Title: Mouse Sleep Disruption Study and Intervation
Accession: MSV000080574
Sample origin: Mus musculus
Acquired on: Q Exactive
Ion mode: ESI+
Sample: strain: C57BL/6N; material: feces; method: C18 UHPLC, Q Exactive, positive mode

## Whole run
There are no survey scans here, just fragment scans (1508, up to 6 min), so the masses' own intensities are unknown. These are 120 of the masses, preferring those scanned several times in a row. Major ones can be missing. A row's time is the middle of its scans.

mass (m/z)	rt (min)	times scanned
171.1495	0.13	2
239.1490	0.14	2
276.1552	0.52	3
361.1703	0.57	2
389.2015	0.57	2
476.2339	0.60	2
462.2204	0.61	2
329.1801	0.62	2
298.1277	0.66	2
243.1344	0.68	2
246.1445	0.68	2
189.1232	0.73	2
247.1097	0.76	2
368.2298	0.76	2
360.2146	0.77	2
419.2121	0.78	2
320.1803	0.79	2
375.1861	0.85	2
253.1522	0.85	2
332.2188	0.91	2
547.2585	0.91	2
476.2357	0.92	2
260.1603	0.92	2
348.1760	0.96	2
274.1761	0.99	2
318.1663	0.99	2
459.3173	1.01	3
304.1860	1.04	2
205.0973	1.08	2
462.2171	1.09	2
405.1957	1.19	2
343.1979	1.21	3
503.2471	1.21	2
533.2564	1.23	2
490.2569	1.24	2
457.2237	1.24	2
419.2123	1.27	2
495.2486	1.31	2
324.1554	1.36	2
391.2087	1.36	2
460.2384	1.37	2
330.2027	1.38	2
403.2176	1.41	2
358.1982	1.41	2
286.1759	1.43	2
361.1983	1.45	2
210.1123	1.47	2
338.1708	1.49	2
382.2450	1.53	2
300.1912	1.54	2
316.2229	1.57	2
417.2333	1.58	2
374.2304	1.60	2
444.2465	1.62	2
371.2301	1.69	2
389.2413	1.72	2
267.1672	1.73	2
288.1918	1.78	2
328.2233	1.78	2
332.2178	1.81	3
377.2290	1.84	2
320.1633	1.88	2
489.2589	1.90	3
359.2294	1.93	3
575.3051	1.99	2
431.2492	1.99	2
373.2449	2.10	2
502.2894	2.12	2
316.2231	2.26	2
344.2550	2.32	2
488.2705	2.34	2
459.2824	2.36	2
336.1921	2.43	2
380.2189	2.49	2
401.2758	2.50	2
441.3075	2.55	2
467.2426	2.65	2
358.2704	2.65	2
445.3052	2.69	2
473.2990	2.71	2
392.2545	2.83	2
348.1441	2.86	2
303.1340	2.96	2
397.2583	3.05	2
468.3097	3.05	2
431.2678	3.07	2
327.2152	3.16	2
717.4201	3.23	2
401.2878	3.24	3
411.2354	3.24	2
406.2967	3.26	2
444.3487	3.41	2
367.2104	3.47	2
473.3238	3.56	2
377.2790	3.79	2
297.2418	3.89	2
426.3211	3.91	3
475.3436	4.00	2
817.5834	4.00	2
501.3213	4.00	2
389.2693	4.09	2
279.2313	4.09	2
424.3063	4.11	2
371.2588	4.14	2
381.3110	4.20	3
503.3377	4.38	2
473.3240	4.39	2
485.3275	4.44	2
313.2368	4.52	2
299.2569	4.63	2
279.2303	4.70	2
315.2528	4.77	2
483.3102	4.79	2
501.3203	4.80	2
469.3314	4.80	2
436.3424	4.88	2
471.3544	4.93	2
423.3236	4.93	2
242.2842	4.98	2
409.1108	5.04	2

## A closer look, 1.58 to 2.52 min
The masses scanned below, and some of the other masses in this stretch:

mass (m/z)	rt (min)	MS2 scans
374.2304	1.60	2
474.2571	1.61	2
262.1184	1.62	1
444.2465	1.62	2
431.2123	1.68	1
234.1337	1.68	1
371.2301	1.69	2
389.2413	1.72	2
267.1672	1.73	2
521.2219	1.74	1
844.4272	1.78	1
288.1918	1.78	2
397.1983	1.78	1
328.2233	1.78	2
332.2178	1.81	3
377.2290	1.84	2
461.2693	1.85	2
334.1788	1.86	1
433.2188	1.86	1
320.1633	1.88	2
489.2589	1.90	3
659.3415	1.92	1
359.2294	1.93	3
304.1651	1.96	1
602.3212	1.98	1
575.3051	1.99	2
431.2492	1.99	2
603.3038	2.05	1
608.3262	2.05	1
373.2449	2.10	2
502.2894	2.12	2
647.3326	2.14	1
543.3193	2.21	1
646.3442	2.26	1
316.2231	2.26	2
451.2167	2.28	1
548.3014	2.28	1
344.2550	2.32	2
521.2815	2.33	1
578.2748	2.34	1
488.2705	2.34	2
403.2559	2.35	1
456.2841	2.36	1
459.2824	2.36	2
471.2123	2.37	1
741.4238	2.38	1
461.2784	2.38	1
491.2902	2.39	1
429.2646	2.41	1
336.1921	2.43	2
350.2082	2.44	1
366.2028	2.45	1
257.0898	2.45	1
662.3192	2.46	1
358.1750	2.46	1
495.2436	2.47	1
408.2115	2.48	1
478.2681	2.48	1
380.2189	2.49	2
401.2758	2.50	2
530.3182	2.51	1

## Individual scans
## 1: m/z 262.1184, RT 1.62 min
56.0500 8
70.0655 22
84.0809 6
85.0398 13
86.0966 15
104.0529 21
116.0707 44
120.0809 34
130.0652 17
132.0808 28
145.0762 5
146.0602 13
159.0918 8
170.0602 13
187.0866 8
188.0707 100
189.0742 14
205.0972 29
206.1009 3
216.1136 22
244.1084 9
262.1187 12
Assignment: Composition C13H16N3O3+; not identified further. Likely class: Carboxylic acids and derivatives.
Assigned peaks: 56.0500 C3H6N+; 70.0655 C4H8N+; 84.0809 C5H10N+; 85.0398 C3H5N2O+; 86.0966 C5H12N+; 116.0707 C5H10NO2+; 130.0652 C9H8N+; 132.0808 C9H10N+; 145.0762 C9H9N2+; 146.0602 C9H8NO+; 159.0918 C10H11N2+; 170.0602 C11H8NO+; 187.0866 C11H11N2O+; 188.0707 C11H10NO2+; 205.0972 C11H13N2O2+; 216.1136 C12H14N3O+; 244.1084 C13H14N3O2+; 262.1187 C13H16N3O3+ precursor

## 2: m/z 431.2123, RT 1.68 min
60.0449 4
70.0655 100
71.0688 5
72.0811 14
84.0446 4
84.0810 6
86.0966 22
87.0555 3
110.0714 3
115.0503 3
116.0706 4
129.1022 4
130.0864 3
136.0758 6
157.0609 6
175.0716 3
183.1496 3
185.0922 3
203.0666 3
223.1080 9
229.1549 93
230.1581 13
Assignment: Ion C18H31N4O8+, likely [M+H]+ of C18H30N4O8; structure open.
Assigned peaks: 60.0449 C2H6NO+; 70.0655 C4H8N+; 72.0811 C4H10N+; 84.0446 C4H6NO+; 84.0810 C5H10N+; 86.0966 C5H12N+; 136.0758 C8H10NO+; 157.0609 C6H9N2O3+; 223.1080 C11H15N2O3+; 229.1549 C11H21N2O3+

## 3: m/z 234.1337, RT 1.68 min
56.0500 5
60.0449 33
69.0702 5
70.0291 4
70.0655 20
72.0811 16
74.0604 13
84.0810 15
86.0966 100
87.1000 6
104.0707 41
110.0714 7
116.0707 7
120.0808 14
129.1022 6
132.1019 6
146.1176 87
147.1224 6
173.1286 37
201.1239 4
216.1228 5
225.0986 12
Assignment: Ion C10H20NO5+, likely [M+H]+ of C10H19NO5; structure open.
Possible structures for C10H19NO5 [M+H]+ (probability): 0.15 Methyl pantothenate, COC(=O)CCNC(=O)C(O)C(C)(C)CO; 0.85 other
Assigned peaks: 56.0500 C3H6N+; 60.0449 C2H6NO+; 69.0702 C5H9+; 70.0291 C3H4NO+; 70.0655 C4H8N+; 72.0811 C4H10N+; 74.0604 C3H8NO+; 84.0810 C5H10N+; 86.0966 C5H12N+; 104.0707 C4H10NO2+; 116.0707 C5H10NO2+; 132.1019 C6H14NO2+; 146.1176 C7H16NO2+; 216.1228 C10H18NO4+

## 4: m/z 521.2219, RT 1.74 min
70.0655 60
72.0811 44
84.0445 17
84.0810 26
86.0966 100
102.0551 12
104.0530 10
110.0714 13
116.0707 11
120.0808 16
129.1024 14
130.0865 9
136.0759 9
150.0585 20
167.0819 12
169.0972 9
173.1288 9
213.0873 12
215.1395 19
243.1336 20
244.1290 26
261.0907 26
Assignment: By mass alone: 116.0707 C5H10NO2+, 102.0551 C4H8NO2+, 86.0966 C5H12N+, 84.0810 C5H10N+, 84.0445 C4H6NO+, 72.0811 C4H10N+, 70.0655 C4H8N+. Commonly read as 86.0966 (leucine or isoleucine immonium), 84.0810 (lysine or pipecolate immonium), 84.0445 (glutamate or glutamine fragment), though other structures fit. No formula scored well. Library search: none.

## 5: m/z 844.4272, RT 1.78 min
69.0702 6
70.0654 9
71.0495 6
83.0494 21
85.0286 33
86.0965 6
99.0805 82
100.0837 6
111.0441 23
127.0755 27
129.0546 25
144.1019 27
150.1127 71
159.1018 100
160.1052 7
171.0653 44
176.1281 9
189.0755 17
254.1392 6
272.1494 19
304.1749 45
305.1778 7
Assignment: By mass alone: 150.1127 C6H16NO3+, 86.0965 C5H12N+, 85.0286 C4H5O2+, 71.0495 C4H7O+, 70.0654 C4H8N+, 69.0702 C5H9+. No formula scored well. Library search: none.

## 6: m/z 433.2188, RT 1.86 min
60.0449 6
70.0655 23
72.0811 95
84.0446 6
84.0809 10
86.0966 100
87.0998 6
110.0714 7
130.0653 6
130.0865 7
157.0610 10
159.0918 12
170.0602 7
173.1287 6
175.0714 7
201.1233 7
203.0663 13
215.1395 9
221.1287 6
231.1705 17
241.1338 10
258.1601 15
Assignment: By mass alone: 159.0918 C10H11N2+, 130.0653 C9H8N+, 86.0966 C5H12N+, 84.0809 C5H10N+, 84.0446 C4H6NO+, 72.0811 C4H10N+, 70.0655 C4H8N+, 60.0449 C2H6NO+. Commonly read as 86.0966 (leucine or isoleucine immonium), 70.0655 (proline immonium), though other structures fit. Candidate ion formulas, none certain: C19H33N2O9+, score 0.16; C20H29N6O5+, score 0.10. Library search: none.

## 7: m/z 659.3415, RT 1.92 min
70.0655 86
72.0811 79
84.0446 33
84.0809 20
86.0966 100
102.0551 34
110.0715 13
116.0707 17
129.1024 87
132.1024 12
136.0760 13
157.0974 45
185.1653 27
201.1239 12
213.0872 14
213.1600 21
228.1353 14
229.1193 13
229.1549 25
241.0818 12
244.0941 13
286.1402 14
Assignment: By mass alone: 132.1024 C6H14NO2+, 116.0707 C5H10NO2+, 102.0551 C4H8NO2+, 86.0966 C5H12N+, 84.0809 C5H10N+, 84.0446 C4H6NO+, 72.0811 C4H10N+, 70.0655 C4H8N+. Commonly read as 86.0966 (leucine or isoleucine immonium), 84.0809 (lysine or pipecolate immonium), 84.0446 (glutamate or glutamine fragment), though other structures fit. No formula scored well. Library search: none.

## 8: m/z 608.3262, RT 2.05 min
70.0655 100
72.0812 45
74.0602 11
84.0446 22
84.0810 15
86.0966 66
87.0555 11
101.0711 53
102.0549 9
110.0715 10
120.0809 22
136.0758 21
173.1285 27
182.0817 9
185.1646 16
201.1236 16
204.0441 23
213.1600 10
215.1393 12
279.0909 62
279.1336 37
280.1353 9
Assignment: By mass alone: 102.0549 C4H8NO2+, 101.0711 C4H9N2O+, 87.0555 C3H7N2O+, 86.0966 C5H12N+, 84.0810 C5H10N+, 84.0446 C4H6NO+, 74.0602 C3H8NO+, 72.0812 C4H10N+, 70.0655 C4H8N+. Commonly read as 86.0966 (leucine or isoleucine immonium), 84.0810 (lysine or pipecolate immonium), 84.0446 (glutamate or glutamine fragment), though other structures fit. No formula scored well. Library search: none.

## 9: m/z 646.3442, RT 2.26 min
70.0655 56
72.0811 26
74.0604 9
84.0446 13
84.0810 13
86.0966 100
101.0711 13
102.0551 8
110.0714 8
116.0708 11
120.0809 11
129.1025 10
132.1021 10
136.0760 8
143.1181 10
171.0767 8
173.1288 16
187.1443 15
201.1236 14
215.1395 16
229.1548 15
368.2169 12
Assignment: Tentative composition C27H48N7O11+. A better scan would help confirm this.
Assigned peaks: 70.0655 C4H8N+; 72.0811 C4H10N+; 74.0604 C3H8NO+; 84.0446 C4H6NO+; 84.0810 C5H10N+; 86.0966 C5H12N+; 101.0711 C4H9N2O+; 102.0551 C4H8NO2+; 110.0714 C5H8N3+; 116.0708 C5H10NO2+; 129.1025 C6H13N2O+; 132.1021 C6H14NO2+; 136.0760 C8H10NO+; 143.1181 C7H15N2O+; 171.0767 C7H11N2O3+; 173.1288 C8H17N2O2+; 187.1443 C9H19N2O2+; 201.1236 C9H17N2O3+; 215.1395 C10H19N2O3+; 229.1548 C11H21N2O3+

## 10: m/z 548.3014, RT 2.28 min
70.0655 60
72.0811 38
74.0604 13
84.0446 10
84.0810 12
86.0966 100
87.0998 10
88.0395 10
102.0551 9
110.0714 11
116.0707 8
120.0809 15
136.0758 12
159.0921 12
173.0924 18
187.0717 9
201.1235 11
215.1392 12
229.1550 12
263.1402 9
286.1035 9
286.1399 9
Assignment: By mass alone: 159.0921 C10H11N2+, 116.0707 C5H10NO2+, 102.0551 C4H8NO2+, 88.0395 C3H6NO2+, 86.0966 C5H12N+, 84.0810 C5H10N+, 84.0446 C4H6NO+, 74.0604 C3H8NO+, 72.0811 C4H10N+, 70.0655 C4H8N+. Commonly read as 86.0966 (leucine or isoleucine immonium), 70.0655 (proline immonium), though other structures fit. No formula scored well. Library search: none.

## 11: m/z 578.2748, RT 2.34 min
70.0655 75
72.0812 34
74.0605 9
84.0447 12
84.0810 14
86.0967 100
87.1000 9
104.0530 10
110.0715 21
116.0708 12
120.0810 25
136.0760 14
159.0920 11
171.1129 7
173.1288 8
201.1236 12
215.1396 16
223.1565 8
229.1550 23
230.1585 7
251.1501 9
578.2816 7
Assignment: By mass alone: 159.0920 C10H11N2+, 116.0708 C5H10NO2+, 86.0967 C5H12N+, 84.0810 C5H10N+, 84.0447 C4H6NO+, 74.0605 C3H8NO+, 72.0812 C4H10N+, 70.0655 C4H8N+. Commonly read as 86.0967 (leucine or isoleucine immonium), 70.0655 (proline immonium), though other structures fit. No formula scored well. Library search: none.

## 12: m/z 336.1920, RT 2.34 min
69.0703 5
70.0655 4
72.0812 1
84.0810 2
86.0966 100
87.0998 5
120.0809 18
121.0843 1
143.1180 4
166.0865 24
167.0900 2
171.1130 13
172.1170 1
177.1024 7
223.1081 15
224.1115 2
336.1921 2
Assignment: [M+H]+ of C17H25N3O4; a weak lead is Ile-Gly-Phe, CCC(C)C(N)C(=O)NCC(=O)NC(Cc1ccccc1)C(=O)O or something close to it. Likely class: Polypeptides.
Assigned peaks: 69.0703 C5H9+; 86.0966 C5H12N+; 143.1180 C7H15N2O+; 166.0865 C9H12NO2+; 171.1130 C8H15N2O2+; 177.1024 C10H13N2O+; 223.1081 C11H15N2O3+; 336.1921 C17H26N3O4+ precursor

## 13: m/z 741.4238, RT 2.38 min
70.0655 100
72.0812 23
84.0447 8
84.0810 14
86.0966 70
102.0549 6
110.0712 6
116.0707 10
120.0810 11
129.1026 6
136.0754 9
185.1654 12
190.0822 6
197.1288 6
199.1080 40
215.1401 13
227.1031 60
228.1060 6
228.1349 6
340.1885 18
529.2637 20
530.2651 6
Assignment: By mass alone: 116.0707 C5H10NO2+, 102.0549 C4H8NO2+, 86.0966 C5H12N+, 84.0810 C5H10N+, 84.0447 C4H6NO+, 72.0812 C4H10N+, 70.0655 C4H8N+. Commonly read as 86.0966 (leucine or isoleucine immonium), 70.0655 (proline immonium), though other structures fit. No formula scored well. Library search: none.

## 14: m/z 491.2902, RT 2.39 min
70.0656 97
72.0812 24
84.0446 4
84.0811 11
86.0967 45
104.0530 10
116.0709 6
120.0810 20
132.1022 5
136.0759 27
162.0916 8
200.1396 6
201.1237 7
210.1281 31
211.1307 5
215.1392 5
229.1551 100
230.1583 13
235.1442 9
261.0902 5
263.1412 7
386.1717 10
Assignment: By mass alone: 116.0709 C5H10NO2+, 86.0967 C5H12N+, 84.0811 C5H10N+, 72.0812 C4H10N+, 70.0656 C4H8N+. Commonly read as 86.0967 (leucine or isoleucine immonium), 70.0656 (proline immonium), though other structures fit. No formula scored well. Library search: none.

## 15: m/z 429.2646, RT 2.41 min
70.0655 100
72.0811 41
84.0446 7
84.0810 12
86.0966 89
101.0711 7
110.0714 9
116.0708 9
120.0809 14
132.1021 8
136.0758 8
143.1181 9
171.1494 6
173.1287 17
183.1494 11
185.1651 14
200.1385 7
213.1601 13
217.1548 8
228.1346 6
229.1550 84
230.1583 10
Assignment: By mass alone: 116.0708 C5H10NO2+, 101.0711 C4H9N2O+, 86.0966 C5H12N+, 84.0810 C5H10N+, 84.0446 C4H6NO+, 72.0811 C4H10N+, 70.0655 C4H8N+. Commonly read as 86.0966 (leucine or isoleucine immonium), 70.0655 (proline immonium), though other structures fit. No formula scored well. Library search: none.

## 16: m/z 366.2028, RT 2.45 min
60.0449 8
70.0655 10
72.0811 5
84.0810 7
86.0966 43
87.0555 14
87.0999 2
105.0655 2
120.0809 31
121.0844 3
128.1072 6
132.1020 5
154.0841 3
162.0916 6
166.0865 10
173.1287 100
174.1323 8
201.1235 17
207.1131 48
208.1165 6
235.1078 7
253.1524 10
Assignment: [M+H]+ of C18H27N3O5; a weak lead is Ser-Leu-Phe, CC(C)CC(NC(=O)C(N)CO)C(=O)NC(Cc1ccccc1)C(=O)O or something close to it.
Possible structures for C18H27N3O5 [M+H]+ (probability): 0.26 Ser-Leu-Phe, CC(C)CC(NC(=O)C(N)CO)C(=O)NC(Cc1ccccc1)C(=O)O; 0.07 Ser-Ile-Phe, CCC(C)C(NC(=O)C(N)CO)C(=O)NC(Cc1ccccc1)C(=O)O; 0.67 other
Assigned peaks: 60.0449 C2H6NO+; 70.0655 C4H8N+; 72.0811 C4H10N+; 84.0810 C5H10N+; 86.0966 C5H12N+; 87.0555 C3H7N2O+; 128.1072 C7H14NO+; 132.1020 C6H14NO2+; 162.0916 C10H12NO+; 166.0865 C9H12NO2+; 173.1287 C8H17N2O2+; 201.1235 C9H17N2O3+; 207.1131 C11H15N2O2+; 235.1078 C12H15N2O3+

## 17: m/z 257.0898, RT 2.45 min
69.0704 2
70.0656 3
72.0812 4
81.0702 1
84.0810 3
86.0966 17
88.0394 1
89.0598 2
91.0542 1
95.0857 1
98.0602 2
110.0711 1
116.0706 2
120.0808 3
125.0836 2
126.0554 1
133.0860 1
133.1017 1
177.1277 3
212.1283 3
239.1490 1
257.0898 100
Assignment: Precursor loses C2H8NO4P to 116.0706. By mass alone: 126.0554 C6H8NO2+, 116.0706 C5H10NO2+, 110.0711 C5H8N3+, 95.0857 C7H11+, 89.0598 C4H9O2+, 88.0394 C3H6NO2+, 86.0966 C5H12N+, 84.0810 C5H10N+, 72.0812 C4H10N+, 70.0656 C4H8N+, 69.0704 C5H9+. Commonly read as 86.0966 (leucine or isoleucine immonium), 84.0810 (lysine or pipecolate immonium), 70.0656 (proline immonium), though other structures fit. No formula scored well. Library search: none.

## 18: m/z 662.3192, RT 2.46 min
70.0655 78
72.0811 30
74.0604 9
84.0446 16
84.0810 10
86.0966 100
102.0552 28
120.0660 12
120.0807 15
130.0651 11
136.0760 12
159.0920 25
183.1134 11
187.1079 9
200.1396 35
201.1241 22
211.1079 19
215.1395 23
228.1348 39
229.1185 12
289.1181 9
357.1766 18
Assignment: Tentative composition C30H44N7O10+. The call may need more than this one scan.
Assigned peaks: 70.0655 C4H8N+; 72.0811 C4H10N+; 74.0604 C3H8NO+; 84.0446 C4H6NO+; 84.0810 C5H10N+; 86.0966 C5H12N+; 102.0552 C4H8NO2+; 130.0651 C9H8N+; 136.0760 C8H10NO+; 159.0920 C10H11N2+; 183.1134 C9H15N2O2+; 187.1079 C8H15N2O3+; 200.1396 C9H18N3O2+; 201.1241 C9H17N2O3+; 211.1079 C10H15N2O3+; 215.1395 C10H19N2O3+; 228.1348 C10H18N3O3+

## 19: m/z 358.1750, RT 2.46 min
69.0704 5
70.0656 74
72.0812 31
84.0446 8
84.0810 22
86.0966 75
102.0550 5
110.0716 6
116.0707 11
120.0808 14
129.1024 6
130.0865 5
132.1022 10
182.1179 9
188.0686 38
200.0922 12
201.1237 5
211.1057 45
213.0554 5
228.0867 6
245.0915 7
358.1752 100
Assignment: Comes out with scan 12, and together they fit one molecule, C17H25N3O4, as [M+H]+ there and [M+Na]+ here. That would make the ion C17H25N3NaO4+.
Assigned peaks: 69.0704 C5H9+; 70.0656 C4H8N+; 72.0812 C4H10N+; 84.0446 C4H6NO+; 84.0810 C5H10N+; 86.0966 C5H12N+; 102.0550 C4H8NO2+; 110.0716 C5H8N3+; 116.0707 C5H10NO2+; 129.1024 C6H13N2O+; 130.0865 C6H12NO2+; 132.1022 C6H14NO2+; 182.1179 C10H16NO2+; 188.0686 C9H11NNaO2+; 200.0922 C9H14NO4+; 201.1237 C9H17N2O3+; 211.1057 C8H16N2NaO3+; 358.1752 C17H25N3NaO4+ precursor

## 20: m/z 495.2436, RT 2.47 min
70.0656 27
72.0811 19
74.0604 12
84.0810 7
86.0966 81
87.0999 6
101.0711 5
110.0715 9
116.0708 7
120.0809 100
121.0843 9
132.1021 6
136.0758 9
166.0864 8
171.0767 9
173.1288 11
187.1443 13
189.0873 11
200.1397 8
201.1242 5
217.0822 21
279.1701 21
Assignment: Tentative composition C23H35N4O8+.
Assigned peaks: 70.0656 C4H8N+; 72.0811 C4H10N+; 74.0604 C3H8NO+; 84.0810 C5H10N+; 86.0966 C5H12N+; 101.0711 C4H9N2O+; 110.0715 C5H8N3+; 116.0708 C5H10NO2+; 132.1021 C6H14NO2+; 136.0758 C8H10NO+; 166.0864 C9H12NO2+; 171.0767 C7H11N2O3+; 173.1288 C8H17N2O2+; 187.1443 C9H19N2O2+; 189.0873 C7H13N2O4+; 200.1397 C9H18N3O2+; 201.1242 C9H17N2O3+; 217.0822 C8H13N2O5+; 279.1701 C15H23N2O3+

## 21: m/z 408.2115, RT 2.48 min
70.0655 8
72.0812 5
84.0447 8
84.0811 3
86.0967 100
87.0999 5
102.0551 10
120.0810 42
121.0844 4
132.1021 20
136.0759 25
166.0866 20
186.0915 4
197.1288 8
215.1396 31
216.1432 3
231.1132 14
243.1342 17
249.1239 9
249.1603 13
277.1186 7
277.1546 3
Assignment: [M+H]+ of C20H29N3O6; a weak lead is Ile-Glu-Phe, CCC(C)C(N)C(=O)NC(CCC(=O)O)C(=O)NC(Cc1ccccc1)C(=O)O or something close to it.
Possible structures for C20H29N3O6 [M+H]+ (probability): 0.34 Ile-Glu-Phe, CCC(C)C(N)C(=O)NC(CCC(=O)O)C(=O)NC(Cc1ccccc1)C(=O)O; 0.09 Leu-Glu-Phe, CC(C)CC(N)C(=O)NC(CCC(=O)O)C(=O)NC(Cc1ccccc1)C(=O)O; 0.04 Glu-Ile-Phe, CCC(C)C(NC(=O)C(N)CCC(=O)O)C(=O)NC(Cc1ccccc1)C(=O)O; 0.53 other
Assigned peaks: 70.0655 C4H8N+; 72.0812 C4H10N+; 84.0447 C4H6NO+; 86.0967 C5H12N+; 102.0551 C4H8NO2+; 132.1021 C6H14NO2+; 136.0759 C8H10NO+; 166.0866 C9H12NO2+; 186.0915 C12H12NO+; 197.1288 C10H17N2O2+; 215.1396 C10H19N2O3+; 231.1132 C13H15N2O2+; 243.1342 C11H19N2O4+; 249.1239 C13H17N2O3+; 249.1603 C14H21N2O2+; 277.1186 C14H17N2O4+

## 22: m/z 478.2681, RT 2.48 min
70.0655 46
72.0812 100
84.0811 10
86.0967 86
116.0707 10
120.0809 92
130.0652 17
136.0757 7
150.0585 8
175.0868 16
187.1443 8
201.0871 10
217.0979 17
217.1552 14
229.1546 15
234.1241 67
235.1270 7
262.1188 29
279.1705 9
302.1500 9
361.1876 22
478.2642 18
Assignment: Ion C23H36N5O6+, likely [M+H]+ of C23H35N5O6; structure open. Likely class: Polypeptides. A better scan would help confirm this.
Possible structures for C23H35N5O6 [M+H]+ (probability): 0.17 CC(C)C(NC(=O)C(NC(=O)C(Cc1ccccc1)NC(=O)C(N)CC(N)=O)C(C)C)C(=O)O (in silico); 0.83 other
Assigned peaks: 70.0655 C4H8N+; 72.0812 C4H10N+; 84.0811 C5H10N+; 86.0967 C5H12N+; 116.0707 C5H10NO2+; 130.0652 C9H8N+; 136.0757 C8H10NO+; 175.0868 C10H11N2O+; 187.1443 C9H19N2O2+; 201.0871 C8H13N2O4+; 217.0979 C12H13N2O2+; 217.1552 C10H21N2O3+; 229.1546 C11H21N2O3+; 234.1241 C12H16N3O2+; 262.1188 C13H16N3O3+; 279.1705 C15H23N2O3+; 302.1500 C16H20N3O3+; 361.1876 C18H25N4O4+; 478.2642 C23H36N5O6+ precursor

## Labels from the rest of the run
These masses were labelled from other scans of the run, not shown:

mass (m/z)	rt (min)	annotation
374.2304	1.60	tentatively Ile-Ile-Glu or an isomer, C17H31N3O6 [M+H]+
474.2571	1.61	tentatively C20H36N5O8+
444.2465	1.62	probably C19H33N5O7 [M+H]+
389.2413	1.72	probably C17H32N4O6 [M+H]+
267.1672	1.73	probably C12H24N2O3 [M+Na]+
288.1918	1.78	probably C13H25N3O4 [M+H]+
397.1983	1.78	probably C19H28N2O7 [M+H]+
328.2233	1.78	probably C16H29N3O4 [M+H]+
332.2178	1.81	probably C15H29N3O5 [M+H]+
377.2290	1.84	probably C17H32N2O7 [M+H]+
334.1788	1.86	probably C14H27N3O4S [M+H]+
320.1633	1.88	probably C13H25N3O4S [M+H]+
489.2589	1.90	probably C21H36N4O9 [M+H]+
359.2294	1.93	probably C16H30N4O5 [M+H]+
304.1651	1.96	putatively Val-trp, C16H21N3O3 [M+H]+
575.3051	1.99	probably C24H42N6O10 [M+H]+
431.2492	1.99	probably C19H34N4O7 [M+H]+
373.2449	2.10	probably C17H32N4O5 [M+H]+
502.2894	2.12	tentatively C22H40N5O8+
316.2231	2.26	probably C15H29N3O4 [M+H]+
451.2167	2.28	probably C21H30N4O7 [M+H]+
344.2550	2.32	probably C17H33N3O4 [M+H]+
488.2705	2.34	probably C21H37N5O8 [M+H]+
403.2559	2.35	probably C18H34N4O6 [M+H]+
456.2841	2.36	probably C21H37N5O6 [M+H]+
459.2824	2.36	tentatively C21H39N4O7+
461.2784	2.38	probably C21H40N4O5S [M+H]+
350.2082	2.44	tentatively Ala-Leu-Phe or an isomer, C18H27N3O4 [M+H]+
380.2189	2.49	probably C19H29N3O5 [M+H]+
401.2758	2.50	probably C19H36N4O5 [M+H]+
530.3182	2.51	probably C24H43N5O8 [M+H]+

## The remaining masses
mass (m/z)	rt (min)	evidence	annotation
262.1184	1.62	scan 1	C13H16N3O3+
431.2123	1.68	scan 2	probably C18H30N4O8 [M+H]+
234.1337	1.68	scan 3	probably C10H19NO5 [M+H]+
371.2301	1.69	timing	probably [M+H-H2O]+ of the molecule that gives 389.2413 (C17H32N4O6)
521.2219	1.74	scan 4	unknown
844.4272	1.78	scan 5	unknown
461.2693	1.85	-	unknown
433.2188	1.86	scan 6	unknown
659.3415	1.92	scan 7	unknown
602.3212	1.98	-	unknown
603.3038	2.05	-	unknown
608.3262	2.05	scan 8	unknown
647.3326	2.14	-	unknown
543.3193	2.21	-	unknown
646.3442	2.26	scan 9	tentatively C27H48N7O11+
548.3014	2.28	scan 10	unknown
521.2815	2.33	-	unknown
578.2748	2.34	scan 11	unknown
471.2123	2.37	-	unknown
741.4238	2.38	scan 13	unknown
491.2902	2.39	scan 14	unknown
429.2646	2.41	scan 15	unknown
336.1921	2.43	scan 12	tentatively Ile-Gly-Phe or an isomer, C17H25N3O4 [M+H]+
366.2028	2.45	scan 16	tentatively Ser-Leu-Phe or an isomer, C18H27N3O5 [M+H]+
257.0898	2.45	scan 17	unknown
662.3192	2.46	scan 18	tentatively C30H44N7O10+
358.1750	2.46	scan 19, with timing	probably [M+Na]+ of the molecule that gives 336.1921 (tentatively Ile-Gly-Phe or an isomer)
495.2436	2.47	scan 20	tentatively C23H35N4O8+
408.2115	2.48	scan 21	tentatively Ile-Glu-Phe or an isomer, C20H29N3O6 [M+H]+
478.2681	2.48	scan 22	probably C23H35N5O6 [M+H]+

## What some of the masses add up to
- At 1.72 min, 2 masses probably come from one molecule, C17H32N4O6: 389.2413 [M+H]+ and 371.2301 [M+H-H2O]+.
- At 2.43 min, 2 masses probably come from one molecule, tentatively Ile-Gly-Phe or an isomer (C17H25N3O4): 336.1921 [M+H]+ and 358.1750 [M+Na]+.